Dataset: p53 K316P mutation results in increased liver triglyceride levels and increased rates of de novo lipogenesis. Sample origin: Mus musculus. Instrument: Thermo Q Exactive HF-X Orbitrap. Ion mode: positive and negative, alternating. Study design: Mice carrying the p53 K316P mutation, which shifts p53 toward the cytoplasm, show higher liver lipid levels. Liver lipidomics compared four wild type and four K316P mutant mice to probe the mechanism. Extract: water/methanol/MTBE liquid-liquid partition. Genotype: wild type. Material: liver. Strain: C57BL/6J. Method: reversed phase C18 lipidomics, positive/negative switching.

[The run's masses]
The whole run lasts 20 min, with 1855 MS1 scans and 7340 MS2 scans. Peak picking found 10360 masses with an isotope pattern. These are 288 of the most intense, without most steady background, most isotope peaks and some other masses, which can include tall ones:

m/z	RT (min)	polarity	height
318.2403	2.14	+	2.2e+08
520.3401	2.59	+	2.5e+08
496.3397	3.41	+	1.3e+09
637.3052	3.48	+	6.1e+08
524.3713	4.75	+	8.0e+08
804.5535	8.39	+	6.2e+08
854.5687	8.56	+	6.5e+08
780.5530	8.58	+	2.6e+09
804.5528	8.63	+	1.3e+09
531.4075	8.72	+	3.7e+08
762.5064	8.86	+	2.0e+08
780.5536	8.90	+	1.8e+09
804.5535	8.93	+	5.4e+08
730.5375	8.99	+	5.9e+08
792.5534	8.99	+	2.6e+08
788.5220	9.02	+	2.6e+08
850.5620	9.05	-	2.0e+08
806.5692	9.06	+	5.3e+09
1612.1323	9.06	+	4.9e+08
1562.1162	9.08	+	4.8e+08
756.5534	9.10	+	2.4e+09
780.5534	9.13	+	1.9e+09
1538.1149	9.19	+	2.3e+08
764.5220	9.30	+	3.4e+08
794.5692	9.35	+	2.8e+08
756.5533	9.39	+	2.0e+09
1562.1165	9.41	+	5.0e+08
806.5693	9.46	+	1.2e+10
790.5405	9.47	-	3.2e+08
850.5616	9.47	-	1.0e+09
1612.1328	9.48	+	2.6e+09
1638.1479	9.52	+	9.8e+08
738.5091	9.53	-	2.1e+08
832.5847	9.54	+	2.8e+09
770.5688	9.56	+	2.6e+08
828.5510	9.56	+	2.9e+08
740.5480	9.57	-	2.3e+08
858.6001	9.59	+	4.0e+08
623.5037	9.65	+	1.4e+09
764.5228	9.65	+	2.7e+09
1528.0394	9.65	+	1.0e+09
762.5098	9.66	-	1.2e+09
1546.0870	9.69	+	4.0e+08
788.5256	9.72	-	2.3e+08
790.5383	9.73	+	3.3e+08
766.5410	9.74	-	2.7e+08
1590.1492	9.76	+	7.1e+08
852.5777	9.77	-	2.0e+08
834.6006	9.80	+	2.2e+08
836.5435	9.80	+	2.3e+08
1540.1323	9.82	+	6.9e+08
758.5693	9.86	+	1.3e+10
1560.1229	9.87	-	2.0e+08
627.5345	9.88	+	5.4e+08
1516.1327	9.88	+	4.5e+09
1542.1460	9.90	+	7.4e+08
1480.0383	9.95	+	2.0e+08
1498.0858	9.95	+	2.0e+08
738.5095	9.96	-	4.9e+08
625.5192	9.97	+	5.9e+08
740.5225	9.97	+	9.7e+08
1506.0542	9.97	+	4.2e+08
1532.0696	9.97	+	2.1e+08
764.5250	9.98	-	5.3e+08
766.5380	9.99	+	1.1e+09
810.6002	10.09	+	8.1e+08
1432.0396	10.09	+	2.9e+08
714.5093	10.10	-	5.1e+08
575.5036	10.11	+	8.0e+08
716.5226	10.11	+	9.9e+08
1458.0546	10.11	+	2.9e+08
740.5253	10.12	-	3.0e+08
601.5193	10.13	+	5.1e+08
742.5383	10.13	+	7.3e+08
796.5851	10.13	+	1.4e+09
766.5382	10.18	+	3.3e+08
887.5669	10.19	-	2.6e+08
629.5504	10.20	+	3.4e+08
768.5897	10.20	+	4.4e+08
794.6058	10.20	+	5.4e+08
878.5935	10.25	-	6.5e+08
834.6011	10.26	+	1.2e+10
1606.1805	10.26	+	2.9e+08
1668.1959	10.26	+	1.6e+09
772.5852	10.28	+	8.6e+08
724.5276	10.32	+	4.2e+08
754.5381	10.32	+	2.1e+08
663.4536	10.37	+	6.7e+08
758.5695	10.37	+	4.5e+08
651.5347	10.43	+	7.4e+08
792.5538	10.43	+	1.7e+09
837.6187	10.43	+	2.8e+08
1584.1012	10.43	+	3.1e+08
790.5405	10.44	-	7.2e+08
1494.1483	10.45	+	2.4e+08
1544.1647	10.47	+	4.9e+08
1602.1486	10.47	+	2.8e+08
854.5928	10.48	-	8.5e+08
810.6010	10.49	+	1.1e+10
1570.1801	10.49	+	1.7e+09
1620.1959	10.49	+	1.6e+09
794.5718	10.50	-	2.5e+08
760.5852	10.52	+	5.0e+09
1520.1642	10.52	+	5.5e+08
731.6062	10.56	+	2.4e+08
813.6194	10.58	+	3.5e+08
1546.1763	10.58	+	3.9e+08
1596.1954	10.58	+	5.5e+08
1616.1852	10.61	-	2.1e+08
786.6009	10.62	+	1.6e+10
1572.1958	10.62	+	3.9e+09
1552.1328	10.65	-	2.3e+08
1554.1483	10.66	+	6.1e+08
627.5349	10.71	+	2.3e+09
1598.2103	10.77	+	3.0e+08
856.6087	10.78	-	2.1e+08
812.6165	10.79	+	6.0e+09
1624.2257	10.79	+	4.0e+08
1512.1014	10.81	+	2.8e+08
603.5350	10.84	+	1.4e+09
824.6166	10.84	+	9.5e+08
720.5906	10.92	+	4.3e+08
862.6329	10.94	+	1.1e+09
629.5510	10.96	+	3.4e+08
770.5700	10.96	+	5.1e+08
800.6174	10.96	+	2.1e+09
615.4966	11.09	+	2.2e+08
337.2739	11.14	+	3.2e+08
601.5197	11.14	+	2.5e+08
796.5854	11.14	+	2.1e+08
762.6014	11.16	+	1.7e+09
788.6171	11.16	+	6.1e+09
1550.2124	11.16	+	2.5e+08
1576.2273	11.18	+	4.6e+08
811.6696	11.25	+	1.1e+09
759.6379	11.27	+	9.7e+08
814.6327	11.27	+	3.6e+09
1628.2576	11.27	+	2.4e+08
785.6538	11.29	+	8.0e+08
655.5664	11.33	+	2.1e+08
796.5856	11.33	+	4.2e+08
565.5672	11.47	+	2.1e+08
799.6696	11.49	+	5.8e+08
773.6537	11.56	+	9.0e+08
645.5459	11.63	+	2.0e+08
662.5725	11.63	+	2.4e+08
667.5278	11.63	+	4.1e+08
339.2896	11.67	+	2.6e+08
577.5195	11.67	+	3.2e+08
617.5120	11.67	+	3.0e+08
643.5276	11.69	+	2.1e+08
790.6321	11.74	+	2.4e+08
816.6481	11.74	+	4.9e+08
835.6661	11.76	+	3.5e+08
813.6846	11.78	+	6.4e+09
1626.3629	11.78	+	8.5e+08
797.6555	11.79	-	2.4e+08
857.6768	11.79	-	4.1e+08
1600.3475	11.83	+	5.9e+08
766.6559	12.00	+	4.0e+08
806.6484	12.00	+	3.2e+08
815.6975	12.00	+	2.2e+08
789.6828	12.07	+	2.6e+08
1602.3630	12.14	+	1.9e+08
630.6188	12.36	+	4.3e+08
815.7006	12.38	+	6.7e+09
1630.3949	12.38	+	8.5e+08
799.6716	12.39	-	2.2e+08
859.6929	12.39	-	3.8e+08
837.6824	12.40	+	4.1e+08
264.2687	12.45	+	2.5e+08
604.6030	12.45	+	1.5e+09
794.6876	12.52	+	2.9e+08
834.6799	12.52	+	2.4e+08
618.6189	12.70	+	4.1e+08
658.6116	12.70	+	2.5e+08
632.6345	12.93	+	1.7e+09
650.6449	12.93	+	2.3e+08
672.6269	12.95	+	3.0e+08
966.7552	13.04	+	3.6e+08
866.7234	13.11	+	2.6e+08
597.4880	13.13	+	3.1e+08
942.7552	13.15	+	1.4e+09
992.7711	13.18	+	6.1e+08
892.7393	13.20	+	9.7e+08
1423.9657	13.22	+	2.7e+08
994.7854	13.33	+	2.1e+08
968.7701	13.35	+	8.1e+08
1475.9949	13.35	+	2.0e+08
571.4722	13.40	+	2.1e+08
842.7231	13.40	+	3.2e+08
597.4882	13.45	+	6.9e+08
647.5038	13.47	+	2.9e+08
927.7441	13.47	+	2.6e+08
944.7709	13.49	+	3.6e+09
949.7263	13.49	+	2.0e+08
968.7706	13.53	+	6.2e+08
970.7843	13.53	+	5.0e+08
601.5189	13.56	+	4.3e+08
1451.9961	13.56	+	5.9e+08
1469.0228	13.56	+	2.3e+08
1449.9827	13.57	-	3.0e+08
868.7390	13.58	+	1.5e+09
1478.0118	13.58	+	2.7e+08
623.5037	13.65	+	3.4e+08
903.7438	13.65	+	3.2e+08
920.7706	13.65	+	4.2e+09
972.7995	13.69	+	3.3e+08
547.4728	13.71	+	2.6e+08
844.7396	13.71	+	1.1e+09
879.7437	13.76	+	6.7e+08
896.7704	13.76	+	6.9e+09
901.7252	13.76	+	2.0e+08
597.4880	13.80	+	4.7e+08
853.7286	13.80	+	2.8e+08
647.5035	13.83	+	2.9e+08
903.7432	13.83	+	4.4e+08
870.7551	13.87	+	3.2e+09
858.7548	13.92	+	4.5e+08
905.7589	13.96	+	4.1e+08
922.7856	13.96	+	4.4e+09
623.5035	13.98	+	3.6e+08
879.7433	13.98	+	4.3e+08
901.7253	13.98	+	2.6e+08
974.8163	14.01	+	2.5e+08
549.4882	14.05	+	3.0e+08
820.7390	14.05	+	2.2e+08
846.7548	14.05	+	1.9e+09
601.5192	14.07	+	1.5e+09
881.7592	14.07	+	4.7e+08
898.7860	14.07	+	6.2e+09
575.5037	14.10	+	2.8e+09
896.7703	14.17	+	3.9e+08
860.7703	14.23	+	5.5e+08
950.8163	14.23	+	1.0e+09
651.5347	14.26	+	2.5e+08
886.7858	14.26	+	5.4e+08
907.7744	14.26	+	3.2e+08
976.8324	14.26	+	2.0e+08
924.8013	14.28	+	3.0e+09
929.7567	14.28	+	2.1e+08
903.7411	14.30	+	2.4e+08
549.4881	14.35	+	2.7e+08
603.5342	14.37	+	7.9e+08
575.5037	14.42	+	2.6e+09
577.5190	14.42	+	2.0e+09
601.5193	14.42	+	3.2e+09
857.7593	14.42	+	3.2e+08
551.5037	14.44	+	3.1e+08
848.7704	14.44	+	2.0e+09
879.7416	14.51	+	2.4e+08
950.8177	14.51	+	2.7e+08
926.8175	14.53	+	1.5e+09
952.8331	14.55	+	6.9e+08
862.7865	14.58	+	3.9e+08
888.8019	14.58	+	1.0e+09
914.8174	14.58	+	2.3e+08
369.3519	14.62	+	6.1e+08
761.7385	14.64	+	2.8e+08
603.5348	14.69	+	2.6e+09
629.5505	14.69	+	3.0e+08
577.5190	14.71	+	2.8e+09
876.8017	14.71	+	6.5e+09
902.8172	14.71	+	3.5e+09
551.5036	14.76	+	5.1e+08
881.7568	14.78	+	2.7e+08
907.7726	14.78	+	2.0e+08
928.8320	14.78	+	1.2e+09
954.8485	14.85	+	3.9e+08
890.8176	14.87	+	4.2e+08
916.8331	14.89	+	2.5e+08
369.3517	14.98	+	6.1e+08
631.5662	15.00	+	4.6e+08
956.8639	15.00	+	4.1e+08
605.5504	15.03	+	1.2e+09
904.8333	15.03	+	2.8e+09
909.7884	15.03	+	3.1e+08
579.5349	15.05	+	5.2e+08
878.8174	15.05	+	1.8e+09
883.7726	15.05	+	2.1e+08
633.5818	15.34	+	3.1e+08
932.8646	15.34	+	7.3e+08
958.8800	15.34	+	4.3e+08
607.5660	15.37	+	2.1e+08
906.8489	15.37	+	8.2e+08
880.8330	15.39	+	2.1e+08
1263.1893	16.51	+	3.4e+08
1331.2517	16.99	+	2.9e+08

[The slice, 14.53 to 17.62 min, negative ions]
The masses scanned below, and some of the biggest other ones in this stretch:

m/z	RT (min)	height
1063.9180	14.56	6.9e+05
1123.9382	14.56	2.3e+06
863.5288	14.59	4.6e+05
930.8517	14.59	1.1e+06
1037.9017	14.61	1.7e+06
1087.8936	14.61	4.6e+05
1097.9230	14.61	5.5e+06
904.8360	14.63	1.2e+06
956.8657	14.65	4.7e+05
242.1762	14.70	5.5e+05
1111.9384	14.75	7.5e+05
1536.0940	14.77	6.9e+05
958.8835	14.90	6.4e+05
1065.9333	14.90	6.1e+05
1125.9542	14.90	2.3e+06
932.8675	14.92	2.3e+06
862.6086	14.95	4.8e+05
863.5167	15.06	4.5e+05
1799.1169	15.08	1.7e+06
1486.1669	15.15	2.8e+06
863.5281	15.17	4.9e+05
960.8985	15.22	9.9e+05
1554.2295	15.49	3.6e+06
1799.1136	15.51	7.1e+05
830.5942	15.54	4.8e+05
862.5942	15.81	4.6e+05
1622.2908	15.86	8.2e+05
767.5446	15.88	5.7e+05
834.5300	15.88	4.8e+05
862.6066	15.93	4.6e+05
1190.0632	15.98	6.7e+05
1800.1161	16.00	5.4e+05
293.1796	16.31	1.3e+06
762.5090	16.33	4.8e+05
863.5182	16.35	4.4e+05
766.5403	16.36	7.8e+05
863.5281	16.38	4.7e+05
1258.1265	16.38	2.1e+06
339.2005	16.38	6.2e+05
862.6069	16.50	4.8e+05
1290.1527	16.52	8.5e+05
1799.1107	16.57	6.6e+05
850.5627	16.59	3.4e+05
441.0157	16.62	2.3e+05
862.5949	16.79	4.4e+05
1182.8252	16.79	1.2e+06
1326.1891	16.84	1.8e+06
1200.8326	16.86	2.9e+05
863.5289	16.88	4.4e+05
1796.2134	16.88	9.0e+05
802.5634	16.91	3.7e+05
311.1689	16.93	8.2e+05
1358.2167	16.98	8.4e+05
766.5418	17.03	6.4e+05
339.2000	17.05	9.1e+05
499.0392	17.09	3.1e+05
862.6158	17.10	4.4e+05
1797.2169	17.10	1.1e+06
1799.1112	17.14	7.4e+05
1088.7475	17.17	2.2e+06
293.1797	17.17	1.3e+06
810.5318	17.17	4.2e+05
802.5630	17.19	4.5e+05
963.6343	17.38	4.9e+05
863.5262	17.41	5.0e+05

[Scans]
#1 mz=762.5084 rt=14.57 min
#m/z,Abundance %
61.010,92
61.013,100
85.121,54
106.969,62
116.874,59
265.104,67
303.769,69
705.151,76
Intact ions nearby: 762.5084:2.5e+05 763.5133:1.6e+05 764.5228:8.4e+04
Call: Ion formula probably C43H73NO8P-. Some main peaks are unassigned, so the spectrum may be mixed.

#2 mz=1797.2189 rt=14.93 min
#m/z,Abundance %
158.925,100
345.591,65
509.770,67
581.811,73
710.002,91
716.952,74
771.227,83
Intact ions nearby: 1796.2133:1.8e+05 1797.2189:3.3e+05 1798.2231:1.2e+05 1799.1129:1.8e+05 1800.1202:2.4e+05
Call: Ion formula probably C94H177N2O25P2-. What was isolated is the M+1 isotope of that ion.

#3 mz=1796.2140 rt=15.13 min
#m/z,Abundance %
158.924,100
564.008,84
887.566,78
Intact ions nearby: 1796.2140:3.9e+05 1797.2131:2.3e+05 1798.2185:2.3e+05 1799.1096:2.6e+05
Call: Ion formula probably C94H177N2O25P2-. Some main peaks are unassigned, so the spectrum may be mixed.

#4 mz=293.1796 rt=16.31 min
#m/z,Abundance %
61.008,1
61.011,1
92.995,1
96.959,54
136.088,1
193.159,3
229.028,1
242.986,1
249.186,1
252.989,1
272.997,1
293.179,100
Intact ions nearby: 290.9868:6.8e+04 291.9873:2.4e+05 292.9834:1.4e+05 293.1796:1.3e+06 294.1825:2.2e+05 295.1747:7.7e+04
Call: C14H29O4S-; most likely C14H30O4S as [M-H]-. No structure assigned.

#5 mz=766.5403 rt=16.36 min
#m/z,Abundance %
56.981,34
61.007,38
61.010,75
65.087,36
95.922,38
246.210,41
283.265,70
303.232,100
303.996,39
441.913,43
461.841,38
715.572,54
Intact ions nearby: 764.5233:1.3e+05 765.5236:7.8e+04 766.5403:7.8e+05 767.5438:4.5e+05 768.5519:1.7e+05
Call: Ion formula probably C43H77NO8P-. Some main peaks are unassigned, so the spectrum may be mixed.

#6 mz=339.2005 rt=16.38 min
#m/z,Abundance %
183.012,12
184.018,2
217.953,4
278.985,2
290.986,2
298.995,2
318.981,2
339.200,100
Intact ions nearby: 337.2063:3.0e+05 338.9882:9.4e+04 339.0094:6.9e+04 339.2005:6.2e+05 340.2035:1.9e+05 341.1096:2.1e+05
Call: C19H31O3S-; most likely C19H32O3S as [M-H]-. No structure assigned.

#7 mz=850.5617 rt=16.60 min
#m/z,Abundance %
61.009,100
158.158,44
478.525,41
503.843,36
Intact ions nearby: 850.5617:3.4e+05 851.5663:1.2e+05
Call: Ion formula probably C47H81NO10P-.

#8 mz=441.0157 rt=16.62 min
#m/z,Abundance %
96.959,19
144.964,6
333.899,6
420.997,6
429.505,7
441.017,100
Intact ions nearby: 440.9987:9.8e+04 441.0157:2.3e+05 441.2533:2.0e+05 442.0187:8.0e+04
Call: Reads as inorganic or metal-containing ion. Estimated probability 0.65. The spectrum may be mixed.

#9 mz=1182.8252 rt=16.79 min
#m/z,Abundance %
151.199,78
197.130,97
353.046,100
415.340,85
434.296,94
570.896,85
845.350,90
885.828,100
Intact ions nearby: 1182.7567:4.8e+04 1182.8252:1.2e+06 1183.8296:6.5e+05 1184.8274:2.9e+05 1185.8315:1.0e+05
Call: Ion formula probably C62H108N11O11-. Another ion of the same compound would help confirm this. Estimated probability 0.82.
Annotated peaks:
- 197.130 C10H17N2O2-
- 434.296 C28H38N2O2-•

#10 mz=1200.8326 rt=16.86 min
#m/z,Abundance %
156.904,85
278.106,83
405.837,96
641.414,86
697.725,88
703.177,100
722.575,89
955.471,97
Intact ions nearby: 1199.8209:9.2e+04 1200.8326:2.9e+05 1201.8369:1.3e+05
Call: Ion formula probably C62H110N11O12-. Some main peaks are unassigned, so the spectrum may be mixed.

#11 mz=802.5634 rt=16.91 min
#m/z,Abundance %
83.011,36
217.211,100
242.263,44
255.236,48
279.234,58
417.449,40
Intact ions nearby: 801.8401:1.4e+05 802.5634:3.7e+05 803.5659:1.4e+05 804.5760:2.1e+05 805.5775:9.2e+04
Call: Tentatively the lipid PC 34:2 (C42H80NO8P, [M+HCOO]-). A better scan would help confirm this. Estimated probability 0.52.
Annotated peaks:
- 279.234 C18H31O2-
- 417.449 C30H57-

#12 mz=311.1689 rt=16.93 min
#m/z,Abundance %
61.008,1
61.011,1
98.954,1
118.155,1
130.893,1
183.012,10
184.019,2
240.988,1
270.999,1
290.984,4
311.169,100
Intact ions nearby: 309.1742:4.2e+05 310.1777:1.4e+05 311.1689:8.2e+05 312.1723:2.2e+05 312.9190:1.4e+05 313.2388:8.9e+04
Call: The ion is C17H27O3S-.

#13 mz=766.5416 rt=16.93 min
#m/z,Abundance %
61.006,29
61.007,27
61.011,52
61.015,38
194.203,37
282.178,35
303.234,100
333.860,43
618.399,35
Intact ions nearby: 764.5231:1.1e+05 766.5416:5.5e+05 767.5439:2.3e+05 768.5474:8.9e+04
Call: Ion formula probably C43H77NO8P-. A better scan would help confirm this.

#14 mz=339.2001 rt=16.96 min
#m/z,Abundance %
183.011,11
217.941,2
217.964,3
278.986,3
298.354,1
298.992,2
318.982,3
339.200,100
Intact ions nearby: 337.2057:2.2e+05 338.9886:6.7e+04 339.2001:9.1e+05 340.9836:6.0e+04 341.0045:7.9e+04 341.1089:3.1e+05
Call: C19H31O3S-; most likely C19H32O3S as [M-H]-. No structure assigned.

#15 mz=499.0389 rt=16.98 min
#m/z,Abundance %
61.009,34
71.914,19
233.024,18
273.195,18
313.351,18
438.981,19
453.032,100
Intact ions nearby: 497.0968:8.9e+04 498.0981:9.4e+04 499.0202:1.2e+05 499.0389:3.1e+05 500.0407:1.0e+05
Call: Tentative formulas, best first: C19H15O16- 0.36.

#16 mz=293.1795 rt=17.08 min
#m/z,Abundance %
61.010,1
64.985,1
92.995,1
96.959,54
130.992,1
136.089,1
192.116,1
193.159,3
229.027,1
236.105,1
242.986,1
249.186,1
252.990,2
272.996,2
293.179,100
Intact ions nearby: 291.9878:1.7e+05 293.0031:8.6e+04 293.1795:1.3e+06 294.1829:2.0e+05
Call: C14H29O4S-; most likely C14H30O4S as [M-H]-. No structure assigned.

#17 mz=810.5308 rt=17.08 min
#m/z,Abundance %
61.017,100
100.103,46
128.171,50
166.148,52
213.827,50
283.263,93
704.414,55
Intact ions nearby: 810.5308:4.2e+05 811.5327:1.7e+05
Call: Ion formula probably C44H77NO10P-. A better scan would help confirm this. Some main peaks are unassigned, so the spectrum may be mixed.

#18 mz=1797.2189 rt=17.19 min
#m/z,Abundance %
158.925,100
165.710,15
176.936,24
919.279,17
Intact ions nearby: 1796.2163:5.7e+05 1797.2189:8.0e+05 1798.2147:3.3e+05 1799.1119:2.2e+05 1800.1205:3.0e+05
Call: Ion formula probably C94H177N2O25P2-. What was isolated is the M+1 isotope of that ion.

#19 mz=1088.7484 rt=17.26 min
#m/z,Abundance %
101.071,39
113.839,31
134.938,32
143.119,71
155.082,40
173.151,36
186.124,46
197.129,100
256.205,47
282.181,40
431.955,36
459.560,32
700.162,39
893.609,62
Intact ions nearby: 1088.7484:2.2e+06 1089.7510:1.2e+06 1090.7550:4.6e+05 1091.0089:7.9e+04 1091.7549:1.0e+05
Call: Ion formula probably C55H98N11O11-. A better scan would help confirm this. Estimated probability 0.69.
Annotated peaks:
- 143.119 C7H15N2O-
- 155.082 C5H9N5O-•
- 197.129 C8H15N5O-•
- 256.205 C13H26N3O2-
- 282.181 C10H20N9O-
- 893.609 C45H81N8O10-
Possible structures for C55H99N11O11 [M-H]- (probability):
- CCC1NC(=O)CN(C)C(=O)C(C(C)C)N(C)C(=O)C(CC(C)C)N(C)C(=O)C(CC(C)C)N(C)C(=O)C(C)NC(=O)C(C)NC(=O)C(CC(C)C)N(C)C(=O)C(C(C)C)NC(=O)C(CC(C)C)N(C)C(=O)CN(C)C1=O (18%)
- none of these (82%)

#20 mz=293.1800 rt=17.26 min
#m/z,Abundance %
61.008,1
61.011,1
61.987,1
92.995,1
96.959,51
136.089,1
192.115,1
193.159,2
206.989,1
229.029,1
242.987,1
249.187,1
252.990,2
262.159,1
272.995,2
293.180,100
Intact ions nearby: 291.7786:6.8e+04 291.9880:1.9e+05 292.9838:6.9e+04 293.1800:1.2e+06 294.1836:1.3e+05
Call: C14H29O4S-; most likely C14H30O4S as [M-H]-. No structure assigned.

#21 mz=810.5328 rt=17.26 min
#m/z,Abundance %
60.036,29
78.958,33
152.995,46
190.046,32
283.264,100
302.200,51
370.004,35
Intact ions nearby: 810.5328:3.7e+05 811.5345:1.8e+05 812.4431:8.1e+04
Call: Ion formula probably C44H77NO10P-. A better scan would help confirm this.

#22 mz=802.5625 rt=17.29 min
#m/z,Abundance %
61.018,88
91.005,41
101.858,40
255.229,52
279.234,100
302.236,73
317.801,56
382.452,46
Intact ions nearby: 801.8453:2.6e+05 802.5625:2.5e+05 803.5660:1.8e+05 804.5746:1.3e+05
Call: Tentatively the lipid PC 34:2 (C42H80NO8P, [M+HCOO]-). Estimated probability 0.56.
Annotated peaks:
- 279.234 C18H31O2-
- 302.236 C16H32NO4-

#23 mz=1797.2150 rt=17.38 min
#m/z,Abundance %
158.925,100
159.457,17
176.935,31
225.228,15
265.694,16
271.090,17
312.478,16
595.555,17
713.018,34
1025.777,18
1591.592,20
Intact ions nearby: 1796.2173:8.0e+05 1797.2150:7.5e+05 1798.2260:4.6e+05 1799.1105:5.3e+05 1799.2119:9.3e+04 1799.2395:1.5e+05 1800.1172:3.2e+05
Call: Ion formula probably C94H177N2O25P2-. What was isolated is the M+1 isotope of that ion.

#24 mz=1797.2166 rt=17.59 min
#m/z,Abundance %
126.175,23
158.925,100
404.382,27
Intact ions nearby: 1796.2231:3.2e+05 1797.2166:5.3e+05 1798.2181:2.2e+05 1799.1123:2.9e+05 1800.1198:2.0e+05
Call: Ion formula probably C94H177N2O25P2-. What was isolated is the M+1 isotope of that ion.

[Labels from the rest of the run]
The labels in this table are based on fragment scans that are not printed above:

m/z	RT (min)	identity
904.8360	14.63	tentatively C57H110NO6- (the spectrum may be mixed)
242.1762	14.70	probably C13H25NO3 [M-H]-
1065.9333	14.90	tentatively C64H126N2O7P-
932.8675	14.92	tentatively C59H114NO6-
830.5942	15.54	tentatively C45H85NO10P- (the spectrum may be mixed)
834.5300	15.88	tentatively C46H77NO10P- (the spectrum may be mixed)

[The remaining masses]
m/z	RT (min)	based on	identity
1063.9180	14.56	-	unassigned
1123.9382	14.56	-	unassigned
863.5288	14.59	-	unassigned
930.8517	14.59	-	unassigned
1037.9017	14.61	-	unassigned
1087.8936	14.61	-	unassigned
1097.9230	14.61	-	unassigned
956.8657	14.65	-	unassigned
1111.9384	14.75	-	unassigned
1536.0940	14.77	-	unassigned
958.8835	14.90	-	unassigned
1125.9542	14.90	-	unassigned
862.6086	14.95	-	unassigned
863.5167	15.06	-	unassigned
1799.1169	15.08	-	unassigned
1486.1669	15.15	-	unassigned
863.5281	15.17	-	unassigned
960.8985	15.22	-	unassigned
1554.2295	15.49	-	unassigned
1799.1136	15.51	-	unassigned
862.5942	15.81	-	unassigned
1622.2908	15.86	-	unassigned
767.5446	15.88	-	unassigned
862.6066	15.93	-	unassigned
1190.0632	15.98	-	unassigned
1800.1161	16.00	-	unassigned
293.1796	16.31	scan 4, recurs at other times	probably C14H30O4S [M-H]- (perhaps background, or a peak's tail)
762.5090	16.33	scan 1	tentatively C43H73NO8P- (the spectrum may be mixed)
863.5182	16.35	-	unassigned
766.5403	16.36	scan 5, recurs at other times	tentatively C43H77NO8P- (the spectrum may be mixed) (perhaps background, or a peak's tail)
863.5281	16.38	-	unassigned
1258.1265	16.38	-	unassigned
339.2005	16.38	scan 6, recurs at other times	probably C19H32O3S [M-H]- (perhaps background, or a peak's tail)
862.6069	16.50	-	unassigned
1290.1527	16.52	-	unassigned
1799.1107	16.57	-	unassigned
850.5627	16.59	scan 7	tentatively C47H81NO10P-
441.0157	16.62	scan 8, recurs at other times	probably an inorganic or metal-containing ion (perhaps background, or a peak's tail)
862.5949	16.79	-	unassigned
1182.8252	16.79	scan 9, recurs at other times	tentatively C62H108N11O11- (perhaps background, or a peak's tail)
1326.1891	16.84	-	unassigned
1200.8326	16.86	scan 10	tentatively C62H110N11O12- (the spectrum may be mixed)
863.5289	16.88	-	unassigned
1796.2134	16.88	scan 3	tentatively C94H177N2O25P2- (the spectrum may be mixed)
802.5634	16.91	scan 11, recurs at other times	tentatively PC 34:2, C42H80NO8P [M+HCOO]- (perhaps background, or a peak's tail)
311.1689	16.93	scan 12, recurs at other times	probably C17H27O3S- (perhaps background, or a peak's tail)
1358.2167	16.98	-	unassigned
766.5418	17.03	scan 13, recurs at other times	tentatively C43H77NO8P- (perhaps background, or a peak's tail)
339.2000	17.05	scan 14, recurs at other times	probably C19H32O3S [M-H]- (perhaps background, or a peak's tail)
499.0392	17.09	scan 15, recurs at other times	unassigned (perhaps background, or a peak's tail)
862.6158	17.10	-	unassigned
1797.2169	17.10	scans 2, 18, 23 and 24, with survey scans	probably an isotope peak of 1796.2134
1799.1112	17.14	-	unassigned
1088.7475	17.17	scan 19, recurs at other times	tentatively C55H98N11O11- (perhaps background, or a peak's tail)
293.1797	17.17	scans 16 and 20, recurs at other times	probably C14H30O4S [M-H]- (perhaps background, or a peak's tail)
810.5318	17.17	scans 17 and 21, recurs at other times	tentatively C44H77NO10P- (the spectrum may be mixed) (perhaps background, or a peak's tail)
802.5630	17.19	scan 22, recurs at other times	tentatively PC 34:2, C42H80NO8P [M+HCOO]- (perhaps background, or a peak's tail)
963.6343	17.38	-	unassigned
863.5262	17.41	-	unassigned